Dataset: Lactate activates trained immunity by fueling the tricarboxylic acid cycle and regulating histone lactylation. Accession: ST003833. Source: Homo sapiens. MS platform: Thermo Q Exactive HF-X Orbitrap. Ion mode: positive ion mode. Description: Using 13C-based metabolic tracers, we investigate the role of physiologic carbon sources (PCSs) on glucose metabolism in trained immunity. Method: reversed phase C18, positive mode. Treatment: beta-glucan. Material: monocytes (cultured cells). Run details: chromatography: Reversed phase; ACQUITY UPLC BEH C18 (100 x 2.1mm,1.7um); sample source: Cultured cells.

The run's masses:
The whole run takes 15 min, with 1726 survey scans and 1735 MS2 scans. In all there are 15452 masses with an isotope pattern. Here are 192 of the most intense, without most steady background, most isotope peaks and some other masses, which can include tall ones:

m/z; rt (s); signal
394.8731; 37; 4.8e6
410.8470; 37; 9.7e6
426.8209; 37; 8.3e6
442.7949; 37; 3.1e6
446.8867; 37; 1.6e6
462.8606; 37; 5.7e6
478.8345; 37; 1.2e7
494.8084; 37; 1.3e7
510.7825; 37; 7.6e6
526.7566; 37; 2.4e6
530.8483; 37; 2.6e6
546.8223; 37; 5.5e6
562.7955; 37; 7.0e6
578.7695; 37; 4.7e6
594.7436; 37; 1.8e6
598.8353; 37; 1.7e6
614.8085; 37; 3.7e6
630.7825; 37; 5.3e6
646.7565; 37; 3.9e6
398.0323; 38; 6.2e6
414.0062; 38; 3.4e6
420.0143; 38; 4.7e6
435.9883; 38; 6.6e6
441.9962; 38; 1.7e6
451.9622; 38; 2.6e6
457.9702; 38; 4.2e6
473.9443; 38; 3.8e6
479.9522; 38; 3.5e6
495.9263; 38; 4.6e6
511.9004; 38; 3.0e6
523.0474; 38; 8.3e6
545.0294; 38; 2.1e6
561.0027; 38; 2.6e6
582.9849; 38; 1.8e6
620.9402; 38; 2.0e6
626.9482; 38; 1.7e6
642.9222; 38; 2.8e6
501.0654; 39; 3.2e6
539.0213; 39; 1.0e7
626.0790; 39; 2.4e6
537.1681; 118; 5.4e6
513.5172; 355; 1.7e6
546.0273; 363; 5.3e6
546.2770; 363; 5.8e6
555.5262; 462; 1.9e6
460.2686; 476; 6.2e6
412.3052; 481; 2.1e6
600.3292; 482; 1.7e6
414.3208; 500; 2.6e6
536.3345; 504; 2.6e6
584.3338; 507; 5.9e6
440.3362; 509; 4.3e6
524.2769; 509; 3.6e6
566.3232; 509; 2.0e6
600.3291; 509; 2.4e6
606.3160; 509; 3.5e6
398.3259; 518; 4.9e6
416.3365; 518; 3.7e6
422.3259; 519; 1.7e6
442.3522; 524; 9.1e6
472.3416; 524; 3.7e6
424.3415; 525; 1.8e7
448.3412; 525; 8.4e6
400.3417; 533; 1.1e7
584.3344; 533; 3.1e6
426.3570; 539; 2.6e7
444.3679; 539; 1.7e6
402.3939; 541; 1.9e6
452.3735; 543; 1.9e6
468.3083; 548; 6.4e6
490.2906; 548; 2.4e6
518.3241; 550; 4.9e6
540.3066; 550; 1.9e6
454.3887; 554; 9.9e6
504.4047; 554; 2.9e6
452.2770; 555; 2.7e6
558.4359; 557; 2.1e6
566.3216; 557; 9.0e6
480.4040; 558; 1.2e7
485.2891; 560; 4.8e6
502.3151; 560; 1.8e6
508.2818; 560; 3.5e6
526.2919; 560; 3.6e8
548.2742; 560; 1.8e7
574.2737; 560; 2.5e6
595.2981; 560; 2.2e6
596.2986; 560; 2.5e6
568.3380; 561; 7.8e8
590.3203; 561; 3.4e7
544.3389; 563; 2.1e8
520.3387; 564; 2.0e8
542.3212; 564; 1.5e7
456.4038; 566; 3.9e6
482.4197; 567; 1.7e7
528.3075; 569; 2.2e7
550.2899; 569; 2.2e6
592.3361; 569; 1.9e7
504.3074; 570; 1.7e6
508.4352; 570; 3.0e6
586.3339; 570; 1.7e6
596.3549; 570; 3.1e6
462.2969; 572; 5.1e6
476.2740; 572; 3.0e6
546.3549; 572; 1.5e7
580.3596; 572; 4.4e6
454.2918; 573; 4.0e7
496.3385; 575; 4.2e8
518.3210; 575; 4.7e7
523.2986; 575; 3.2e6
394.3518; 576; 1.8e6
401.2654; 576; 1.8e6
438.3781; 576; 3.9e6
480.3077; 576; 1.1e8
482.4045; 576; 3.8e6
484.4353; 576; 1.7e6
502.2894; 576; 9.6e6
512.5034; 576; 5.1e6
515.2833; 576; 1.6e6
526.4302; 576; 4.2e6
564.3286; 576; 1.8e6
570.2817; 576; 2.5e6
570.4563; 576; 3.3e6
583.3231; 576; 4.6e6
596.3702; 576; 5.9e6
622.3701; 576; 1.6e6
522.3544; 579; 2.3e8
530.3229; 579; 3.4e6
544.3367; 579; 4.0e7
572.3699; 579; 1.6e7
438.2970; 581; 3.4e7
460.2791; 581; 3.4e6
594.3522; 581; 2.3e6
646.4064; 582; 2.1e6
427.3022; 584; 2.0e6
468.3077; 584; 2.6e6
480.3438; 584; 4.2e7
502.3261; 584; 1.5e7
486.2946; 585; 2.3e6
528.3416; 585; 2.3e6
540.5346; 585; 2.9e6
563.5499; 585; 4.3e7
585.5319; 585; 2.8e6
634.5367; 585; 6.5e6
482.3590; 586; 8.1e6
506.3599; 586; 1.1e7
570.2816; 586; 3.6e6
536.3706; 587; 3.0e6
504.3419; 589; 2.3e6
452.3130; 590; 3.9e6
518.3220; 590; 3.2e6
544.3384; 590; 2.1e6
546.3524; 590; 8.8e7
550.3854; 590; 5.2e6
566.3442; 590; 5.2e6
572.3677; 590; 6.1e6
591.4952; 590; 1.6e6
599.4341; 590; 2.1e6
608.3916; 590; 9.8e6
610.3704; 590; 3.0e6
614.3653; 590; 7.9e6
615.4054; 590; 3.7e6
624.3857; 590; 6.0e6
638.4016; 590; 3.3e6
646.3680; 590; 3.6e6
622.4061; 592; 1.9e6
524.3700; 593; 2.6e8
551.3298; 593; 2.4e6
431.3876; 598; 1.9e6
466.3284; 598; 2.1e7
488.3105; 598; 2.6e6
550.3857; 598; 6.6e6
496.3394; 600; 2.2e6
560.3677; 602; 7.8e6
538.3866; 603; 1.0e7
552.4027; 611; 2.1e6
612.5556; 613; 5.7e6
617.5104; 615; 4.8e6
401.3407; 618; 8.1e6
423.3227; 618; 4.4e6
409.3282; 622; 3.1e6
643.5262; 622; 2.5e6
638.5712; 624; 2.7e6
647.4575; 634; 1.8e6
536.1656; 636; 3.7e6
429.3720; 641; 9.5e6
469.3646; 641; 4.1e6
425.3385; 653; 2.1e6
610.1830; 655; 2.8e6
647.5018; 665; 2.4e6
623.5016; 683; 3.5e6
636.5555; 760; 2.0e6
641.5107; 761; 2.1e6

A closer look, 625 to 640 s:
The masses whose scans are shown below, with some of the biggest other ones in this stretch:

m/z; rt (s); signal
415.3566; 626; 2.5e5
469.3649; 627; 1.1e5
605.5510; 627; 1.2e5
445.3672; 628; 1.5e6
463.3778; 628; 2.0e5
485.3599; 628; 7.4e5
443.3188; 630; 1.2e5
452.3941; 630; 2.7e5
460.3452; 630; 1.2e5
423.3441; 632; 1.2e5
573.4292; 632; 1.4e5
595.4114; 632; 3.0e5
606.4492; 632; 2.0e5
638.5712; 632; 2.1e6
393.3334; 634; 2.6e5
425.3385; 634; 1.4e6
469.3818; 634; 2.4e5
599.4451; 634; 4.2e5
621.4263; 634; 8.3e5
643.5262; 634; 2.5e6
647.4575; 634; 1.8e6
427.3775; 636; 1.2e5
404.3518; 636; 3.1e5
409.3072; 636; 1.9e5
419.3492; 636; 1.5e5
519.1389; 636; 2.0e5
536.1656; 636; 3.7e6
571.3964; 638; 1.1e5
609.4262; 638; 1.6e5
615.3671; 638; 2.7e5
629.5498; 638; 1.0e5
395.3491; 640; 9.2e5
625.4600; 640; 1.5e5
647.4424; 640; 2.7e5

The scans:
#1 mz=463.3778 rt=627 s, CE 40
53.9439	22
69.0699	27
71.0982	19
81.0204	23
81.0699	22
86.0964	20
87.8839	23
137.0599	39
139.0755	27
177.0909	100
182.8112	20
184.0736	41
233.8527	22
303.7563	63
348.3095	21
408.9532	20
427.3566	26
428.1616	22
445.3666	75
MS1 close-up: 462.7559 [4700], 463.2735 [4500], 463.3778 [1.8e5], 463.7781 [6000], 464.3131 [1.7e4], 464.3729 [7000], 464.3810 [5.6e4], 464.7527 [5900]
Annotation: Mass differences fit H2O to 445.3666, 2 H2O to 427.3566. Low-mass fragments fit 86.0964 C5H12N+, 81.0699 C6H9+, 69.0699 C5H9+.

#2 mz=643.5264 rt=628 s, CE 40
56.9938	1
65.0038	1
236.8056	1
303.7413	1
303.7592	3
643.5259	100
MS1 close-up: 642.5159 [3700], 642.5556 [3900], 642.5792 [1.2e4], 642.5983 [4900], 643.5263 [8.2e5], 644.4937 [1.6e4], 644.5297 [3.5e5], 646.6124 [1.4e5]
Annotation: Composition C39H72NaO5+; not identified further. Another ion of the same compound would help confirm this.

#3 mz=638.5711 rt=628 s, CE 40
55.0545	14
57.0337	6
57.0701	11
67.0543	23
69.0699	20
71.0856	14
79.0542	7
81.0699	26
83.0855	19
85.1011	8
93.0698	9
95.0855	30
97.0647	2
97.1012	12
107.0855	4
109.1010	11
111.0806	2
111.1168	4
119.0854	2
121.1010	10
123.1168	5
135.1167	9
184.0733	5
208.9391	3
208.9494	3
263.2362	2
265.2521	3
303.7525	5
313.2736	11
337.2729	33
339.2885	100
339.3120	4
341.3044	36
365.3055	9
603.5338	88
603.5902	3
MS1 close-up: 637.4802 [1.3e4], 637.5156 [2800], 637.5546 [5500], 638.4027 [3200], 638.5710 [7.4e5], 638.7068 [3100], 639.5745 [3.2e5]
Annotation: diacylglycerol; DG 36:2; C39H72O5; [M+NH4]+.
Peak assignments: 55.0545 C4H7+; 57.0337 C3H5O+; 57.0701 C4H9+; 67.0543 C5H7+; 69.0699 C5H9+; 71.0856 C5H11+; 79.0542 C6H7+; 81.0699 C6H9+; 83.0855 C6H11+; 85.1011 C6H13+; 93.0698 C7H9+; 95.0855 C7H11+; 97.1012 C7H13+; 107.0855 C8H11+; 109.1010 C8H13+; 121.1010 C9H13+; 123.1168 C9H15+; 135.1167 C10H15+; 313.2736 C19H37O3+; 337.2729 C21H37O3+; 339.2885 C21H39O3+; 341.3044 C21H41O3+; 365.3055 C23H41O3+; 603.5338 C39H71O4+

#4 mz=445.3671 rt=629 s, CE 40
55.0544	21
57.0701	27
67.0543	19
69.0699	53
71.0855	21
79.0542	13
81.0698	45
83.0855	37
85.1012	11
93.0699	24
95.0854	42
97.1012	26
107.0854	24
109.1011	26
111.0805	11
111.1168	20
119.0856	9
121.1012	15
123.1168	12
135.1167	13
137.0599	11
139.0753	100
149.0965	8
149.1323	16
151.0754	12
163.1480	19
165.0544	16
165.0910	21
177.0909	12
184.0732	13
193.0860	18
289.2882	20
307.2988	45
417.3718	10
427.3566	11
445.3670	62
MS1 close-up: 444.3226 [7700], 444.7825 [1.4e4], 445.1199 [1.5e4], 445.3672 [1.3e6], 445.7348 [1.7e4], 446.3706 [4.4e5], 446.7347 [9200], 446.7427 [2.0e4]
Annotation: Composition C29H49O3+; not identified further.
Peak assignments: 55.0544 C4H7+; 57.0701 C4H9+; 67.0543 C5H7+; 69.0699 C5H9+; 71.0855 C5H11+; 79.0542 C6H7+; 81.0698 C6H9+; 83.0855 C6H11+; 85.1012 C6H13+; 93.0699 C7H9+; 95.0854 C7H11+; 97.1012 C7H13+; 107.0854 C8H11+; 109.1011 C8H13+; 111.0805 C7H11O+; 111.1168 C8H15+; 119.0856 C9H11+; 121.1012 C9H13+; 123.1168 C9H15+; 135.1167 C10H15+; 137.0599 C8H9O2+; 139.0753 C8H11O2+; 149.0965 C10H13O+; 149.1323 C11H17+; 151.0754 C9H11O2+; 163.1480 C12H19+; 165.0544 C9H9O3+; 165.0910 C10H13O2+; 177.0909 C11H13O2+; 193.0860 C11H13O3+; 289.2882 C21H37+; 307.2988 C21H39O+; 417.3718 C28H49O2+; 427.3566 C29H47O2+; 445.3670 C29H49O3+ precursor

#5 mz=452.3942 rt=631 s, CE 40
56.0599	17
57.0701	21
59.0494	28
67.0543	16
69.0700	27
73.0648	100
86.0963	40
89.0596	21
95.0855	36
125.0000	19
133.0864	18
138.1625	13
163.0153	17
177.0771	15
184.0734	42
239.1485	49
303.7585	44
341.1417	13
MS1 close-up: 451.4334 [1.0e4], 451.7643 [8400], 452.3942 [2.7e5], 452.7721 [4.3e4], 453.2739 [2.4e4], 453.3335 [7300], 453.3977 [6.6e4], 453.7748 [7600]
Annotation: Low-mass fragments fit 133.0864 C6H13O3+, 95.0855 C7H11+, 89.0596 C4H9O2+, 86.0963 C5H12N+, 73.0648 C4H9O+, 69.0700 C5H9+, 67.0543 C5H7+, 59.0494 C3H7O+, 57.0701 C4H9+. Possible markers: 133.0864 (polyethylene glycol unit), 89.0596 (polyethylene glycol unit).

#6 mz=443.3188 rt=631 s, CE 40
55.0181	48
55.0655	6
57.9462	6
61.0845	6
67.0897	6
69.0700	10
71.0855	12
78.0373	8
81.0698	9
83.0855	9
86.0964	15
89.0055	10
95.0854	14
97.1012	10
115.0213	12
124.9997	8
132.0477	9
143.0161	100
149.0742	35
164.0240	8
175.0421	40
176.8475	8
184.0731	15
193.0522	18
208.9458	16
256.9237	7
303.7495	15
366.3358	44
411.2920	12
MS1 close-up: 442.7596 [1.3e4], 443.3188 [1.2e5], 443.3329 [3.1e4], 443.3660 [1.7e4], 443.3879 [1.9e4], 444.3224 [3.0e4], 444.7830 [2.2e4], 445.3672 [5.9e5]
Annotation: Low-mass fragments fit 97.1012 C7H13+, 95.0854 C7H11+, 86.0964 C5H12N+, 83.0855 C6H11+, 81.0698 C6H9+, 71.0855 C5H11+, 69.0700 C5H9+, 55.0181 C3H3O+. The spectrum may be mixed.

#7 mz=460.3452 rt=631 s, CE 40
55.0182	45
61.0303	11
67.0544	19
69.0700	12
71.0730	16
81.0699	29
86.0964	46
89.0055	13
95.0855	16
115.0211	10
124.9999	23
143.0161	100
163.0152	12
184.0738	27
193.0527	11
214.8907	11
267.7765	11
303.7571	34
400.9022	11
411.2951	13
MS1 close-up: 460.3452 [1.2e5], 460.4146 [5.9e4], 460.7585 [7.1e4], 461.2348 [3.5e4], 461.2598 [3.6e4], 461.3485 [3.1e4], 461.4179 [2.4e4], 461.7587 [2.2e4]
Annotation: Ranked ion formulas (unconfirmed): C25H50NO4S+ 0.59. If right, neutral C25H49NO4S, [M+H]+. Under C25H50NO4S+: peaks explained: 193.0527 C7H13O4S+, 143.0161 C6H7O2S+, 115.0211 C5H7OS+, 95.0855 C7H11+, 89.0055 C3H5OS+, 86.0964 C5H12N+, 81.0699 C6H9+, 69.0700 C5H9+, 67.0544 C5H7+, 55.0182 C3H3O+. The spectrum may be mixed.

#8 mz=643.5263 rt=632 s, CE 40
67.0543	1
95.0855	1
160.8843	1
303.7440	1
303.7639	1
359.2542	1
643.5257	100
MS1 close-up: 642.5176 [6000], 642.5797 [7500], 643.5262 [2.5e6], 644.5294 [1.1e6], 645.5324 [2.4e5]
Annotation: Elutes with scan 3, and together they fit one molecule, C39H72O5, as [M+NH4]+ there and [M+Na]+ here. That would make the ion C39H72NaO5+.
Peak assignments: 67.0543 C5H7+; 95.0855 C7H11+; 359.2542 C21H36NaO3+; 643.5257 C39H72NaO5+ precursor

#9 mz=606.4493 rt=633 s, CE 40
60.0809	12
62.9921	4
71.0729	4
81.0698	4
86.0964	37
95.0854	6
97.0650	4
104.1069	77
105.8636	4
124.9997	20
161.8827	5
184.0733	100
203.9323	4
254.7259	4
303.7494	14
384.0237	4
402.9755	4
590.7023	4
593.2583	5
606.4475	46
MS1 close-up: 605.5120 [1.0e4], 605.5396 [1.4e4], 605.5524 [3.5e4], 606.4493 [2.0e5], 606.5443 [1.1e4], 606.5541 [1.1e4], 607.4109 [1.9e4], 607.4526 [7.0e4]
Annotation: Fragments are those of a lysophosphatidylcholine. Mass fits LPC 24:1, C32H64NO7P, as [M+H]+.
Peak assignments: 60.0809 C3H10N+; 81.0698 C6H9+; 86.0964 C5H12N+; 95.0854 C7H11+; 97.0650 C6H9O+; 104.1069 C5H14NO+; 124.9997 C2H6O4P+; 606.4475 C32H65NO7P+ precursor

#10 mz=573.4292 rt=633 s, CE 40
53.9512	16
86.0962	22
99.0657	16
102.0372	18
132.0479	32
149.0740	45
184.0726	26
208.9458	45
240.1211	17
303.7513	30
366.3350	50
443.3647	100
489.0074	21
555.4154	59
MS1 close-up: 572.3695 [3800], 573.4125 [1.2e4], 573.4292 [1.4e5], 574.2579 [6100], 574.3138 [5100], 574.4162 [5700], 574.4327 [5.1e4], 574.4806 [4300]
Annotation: Likely formula C31H60N2O5S ([M+H]+, ion C31H61N2O5S+). Likely class: Fatty Acyls.
Candidates for C31H60N2O5S [M+H]+, with the chance of each: CCCCCCCCCCCCCCCCCCCC(=O)SCCNC(=O)CCNC(=O)C(O)C(C)(C)CO (in silico): 0.21; other: 0.79
Peak assignments: 86.0962 C5H12N+; 102.0372 C4H8NS+; 132.0479 C5H10NOS+; 149.0740 C5H13N2OS+; 366.3350 C23H44NO2+

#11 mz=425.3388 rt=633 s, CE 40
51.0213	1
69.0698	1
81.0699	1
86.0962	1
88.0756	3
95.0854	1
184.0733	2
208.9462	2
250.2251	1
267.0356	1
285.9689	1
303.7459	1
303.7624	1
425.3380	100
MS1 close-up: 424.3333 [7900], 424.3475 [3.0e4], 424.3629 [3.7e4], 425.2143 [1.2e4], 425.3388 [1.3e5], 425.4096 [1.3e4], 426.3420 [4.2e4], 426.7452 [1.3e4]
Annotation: Low-mass fragments fit 95.0854 C7H11+, 88.0756 C4H10NO+, 86.0962 C5H12N+, 81.0699 C6H9+, 69.0698 C5H9+.

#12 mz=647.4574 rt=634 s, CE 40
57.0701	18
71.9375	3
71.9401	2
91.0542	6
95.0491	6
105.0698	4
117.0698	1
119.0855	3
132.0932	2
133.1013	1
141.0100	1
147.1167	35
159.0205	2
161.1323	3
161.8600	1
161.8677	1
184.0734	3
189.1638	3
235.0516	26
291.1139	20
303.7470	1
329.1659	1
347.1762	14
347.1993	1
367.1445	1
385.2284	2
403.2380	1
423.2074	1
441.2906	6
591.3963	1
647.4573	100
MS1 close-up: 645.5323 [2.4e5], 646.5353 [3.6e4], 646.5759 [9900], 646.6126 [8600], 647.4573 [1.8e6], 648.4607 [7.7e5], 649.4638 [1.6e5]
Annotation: Tentatively Irgafos 168, CC(C)(C)c1ccc(OP(Oc2ccc(C(C)(C)C)cc2C(C)(C)C)Oc2ccc(C(C)(C)C)cc2C(C)(C)C)c(C(C)(C)C)c1 (C42H63O3P, [M+H]+). Likely class: Benzene and substituted derivatives.
Candidates for C42H63O3P [M+H]+, with the chance of each: Irgafos 168, CC(C)(C)c1ccc(OP(Oc2ccc(C(C)(C)C)cc2C(C)(C)C)Oc2ccc(C(C)(C)C)cc2C(C)(C)C)c(C(C)(C)C)c1: 0.50; tris(3,5-ditert-butylphenyl) phosphite, CC(C)(C)c1cc(OP(Oc2cc(C(C)(C)C)cc(C(C)(C)C)c2)Oc2cc(C(C)(C)C)cc(C(C)(C)C)c2)cc(C(C)(C)C)c1: 0.07; other: 0.43
Peak assignments: 57.0701 C4H9+; 91.0542 C7H7+; 105.0698 C8H9+; 119.0855 C9H11+; 147.1167 C11H15+; 159.0205 C6H8O3P+; 161.1323 C12H17+; 189.1638 C14H21+; 235.0516 C12H12O3P+; 291.1139 C16H20O3P+; 347.1762 C20H28O3P+; 647.4573 C42H64O3P+ precursor

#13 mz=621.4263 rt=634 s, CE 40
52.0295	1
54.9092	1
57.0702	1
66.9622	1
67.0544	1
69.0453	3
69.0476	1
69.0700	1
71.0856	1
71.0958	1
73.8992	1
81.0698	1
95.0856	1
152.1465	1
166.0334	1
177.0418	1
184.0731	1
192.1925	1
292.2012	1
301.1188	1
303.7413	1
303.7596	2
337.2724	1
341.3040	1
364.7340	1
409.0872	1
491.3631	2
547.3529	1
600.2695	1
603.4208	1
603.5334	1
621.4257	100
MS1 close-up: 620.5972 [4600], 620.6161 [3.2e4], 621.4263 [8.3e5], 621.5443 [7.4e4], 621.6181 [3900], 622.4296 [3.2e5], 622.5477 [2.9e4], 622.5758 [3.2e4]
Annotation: Low-mass fragments fit 95.0856 C7H11+, 81.0698 C6H9+, 71.0856 C5H11+, 69.0700 C5H9+, 69.0453 C3H5N2+, 67.0544 C5H7+, 57.0702 C4H9+.

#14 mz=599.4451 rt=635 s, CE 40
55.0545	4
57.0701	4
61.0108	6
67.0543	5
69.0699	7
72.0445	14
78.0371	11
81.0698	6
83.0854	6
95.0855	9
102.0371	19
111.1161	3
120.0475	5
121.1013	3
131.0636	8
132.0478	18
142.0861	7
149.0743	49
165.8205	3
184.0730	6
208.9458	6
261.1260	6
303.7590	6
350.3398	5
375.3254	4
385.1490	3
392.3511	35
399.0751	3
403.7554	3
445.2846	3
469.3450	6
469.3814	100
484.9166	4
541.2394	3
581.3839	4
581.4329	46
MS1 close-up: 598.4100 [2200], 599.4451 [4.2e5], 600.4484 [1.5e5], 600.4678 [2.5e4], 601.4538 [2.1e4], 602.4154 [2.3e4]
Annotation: Likely formula C33H62N2O5S ([M+H]+, ion C33H63N2O5S+). Likely class: Fatty Acyls.
Candidates for C33H62N2O5S [M+H]+, with the chance of each: CCCCCCCCC=CCCCCCCCCCCCC(=O)SCCNC(=O)CCNC(=O)C(O)C(C)(C)CO (in silico): 0.19; other: 0.81
Peak assignments: 55.0545 C4H7+; 61.0108 C2H5S+; 67.0543 C5H7+; 69.0699 C5H9+; 72.0445 C3H6NO+; 78.0371 C2H8NS+; 81.0698 C6H9+; 83.0854 C6H11+; 95.0855 C7H11+; 102.0371 C4H8NS+; 120.0475 C4H10NOS+; 131.0636 C5H11N2S+; 132.0478 C5H10NOS+; 142.0861 C7H12NO2+; 149.0743 C5H13N2OS+; 261.1260 C11H21N2O3S+; 392.3511 C25H46NO2+; 469.3450 C26H49N2O3S+; 469.3814 C27H53N2O2S+; 581.4329 C33H61N2O4S+

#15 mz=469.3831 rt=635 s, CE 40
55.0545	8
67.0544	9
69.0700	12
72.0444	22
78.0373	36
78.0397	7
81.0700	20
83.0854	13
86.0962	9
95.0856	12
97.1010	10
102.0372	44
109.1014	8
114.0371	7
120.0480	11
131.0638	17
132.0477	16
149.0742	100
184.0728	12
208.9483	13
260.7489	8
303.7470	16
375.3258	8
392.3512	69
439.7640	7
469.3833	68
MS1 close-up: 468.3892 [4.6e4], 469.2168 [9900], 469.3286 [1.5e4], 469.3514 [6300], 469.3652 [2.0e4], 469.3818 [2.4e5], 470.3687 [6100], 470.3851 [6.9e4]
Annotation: Elutes with scan 14, which has this ion among its fragments, so it may be a piece formed before the scan. Without that clue: Low-mass fragments fit 109.1014 C8H13+, 97.1010 C7H13+, 95.0856 C7H11+, 86.0962 C5H12N+, 83.0854 C6H11+, 81.0700 C6H9+, 72.0444 C3H6NO+, 69.0700 C5H9+, 67.0544 C5H7+, 55.0545 C4H7+.

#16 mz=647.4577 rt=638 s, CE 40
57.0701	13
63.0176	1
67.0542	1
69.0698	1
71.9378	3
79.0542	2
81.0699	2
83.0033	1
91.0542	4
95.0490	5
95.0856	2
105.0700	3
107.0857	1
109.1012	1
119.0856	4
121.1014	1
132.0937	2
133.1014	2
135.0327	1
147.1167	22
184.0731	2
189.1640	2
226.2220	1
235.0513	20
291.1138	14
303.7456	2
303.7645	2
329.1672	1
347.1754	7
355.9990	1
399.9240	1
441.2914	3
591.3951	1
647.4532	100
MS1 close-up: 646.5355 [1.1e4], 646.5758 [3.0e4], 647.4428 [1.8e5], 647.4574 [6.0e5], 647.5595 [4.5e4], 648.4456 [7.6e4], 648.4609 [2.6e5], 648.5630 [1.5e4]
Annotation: Low-mass fragments fit 147.1167 C11H15+, 133.1014 C10H13+, 119.0856 C9H11+, 109.1012 C8H13+, 107.0857 C8H11+, 105.0700 C8H9+, 95.0856 C7H11+, 95.0490 C6H7O+, 91.0542 C7H7+, 81.0699 C6H9+, 79.0542 C6H7+, 69.0698 C5H9+, 67.0542 C5H7+, 57.0701 C4H9+. Possible markers: 91.0542 (benzyl or tropylium).

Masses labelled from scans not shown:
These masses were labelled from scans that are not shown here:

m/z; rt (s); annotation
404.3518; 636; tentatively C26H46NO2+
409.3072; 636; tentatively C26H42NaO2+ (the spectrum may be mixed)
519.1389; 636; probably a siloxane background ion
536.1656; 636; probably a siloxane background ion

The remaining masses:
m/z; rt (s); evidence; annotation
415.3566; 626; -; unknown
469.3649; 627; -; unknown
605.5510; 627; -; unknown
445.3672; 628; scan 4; C29H49O3+
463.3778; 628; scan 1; unknown
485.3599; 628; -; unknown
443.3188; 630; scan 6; unknown
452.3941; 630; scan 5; unknown
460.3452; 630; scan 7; unknown
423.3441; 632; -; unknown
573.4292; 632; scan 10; probably C31H60N2O5S [M+H]+
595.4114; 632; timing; probably [M+Na]+ of the molecule that gives 573.4292 (C31H60N2O5S)
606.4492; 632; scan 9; LPC 24:1, C32H64NO7P [M+H]+
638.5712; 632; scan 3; DG 36:2, C39H72O5 [M+NH4]+
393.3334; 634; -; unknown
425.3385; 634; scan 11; unknown
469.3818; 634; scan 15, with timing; probably an in-source fragment of the molecule that gives 599.4451 (C33H62N2O5S)
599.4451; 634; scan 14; probably C33H62N2O5S [M+H]+
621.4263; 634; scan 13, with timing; probably [M+Na]+ of the molecule that gives 599.4451 (C33H62N2O5S)
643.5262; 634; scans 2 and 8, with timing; probably [M+Na]+ of the molecule that gives 638.5712 (DG 36:2)
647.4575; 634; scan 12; tentatively Irgafos 168, C42H63O3P [M+H]+, usually a lab contaminant
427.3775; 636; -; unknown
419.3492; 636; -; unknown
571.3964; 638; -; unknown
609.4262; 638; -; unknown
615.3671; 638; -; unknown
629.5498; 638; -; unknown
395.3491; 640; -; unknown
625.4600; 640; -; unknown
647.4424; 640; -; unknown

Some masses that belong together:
- At 632 s, 2 masses probably come from one molecule, DG 36:2 (C39H72O5): 638.5712 [M+NH4]+ and 643.5262 [M+Na]+.
- At 632 s, 2 masses probably come from one molecule, C31H60N2O5S: 573.4292 [M+H]+ and 595.4114 [M+Na]+.
- At 634 s, 3 masses probably come from one molecule, C33H62N2O5S: 599.4451 [M+H]+, 621.4263 [M+Na]+ and 469.3818 fragment.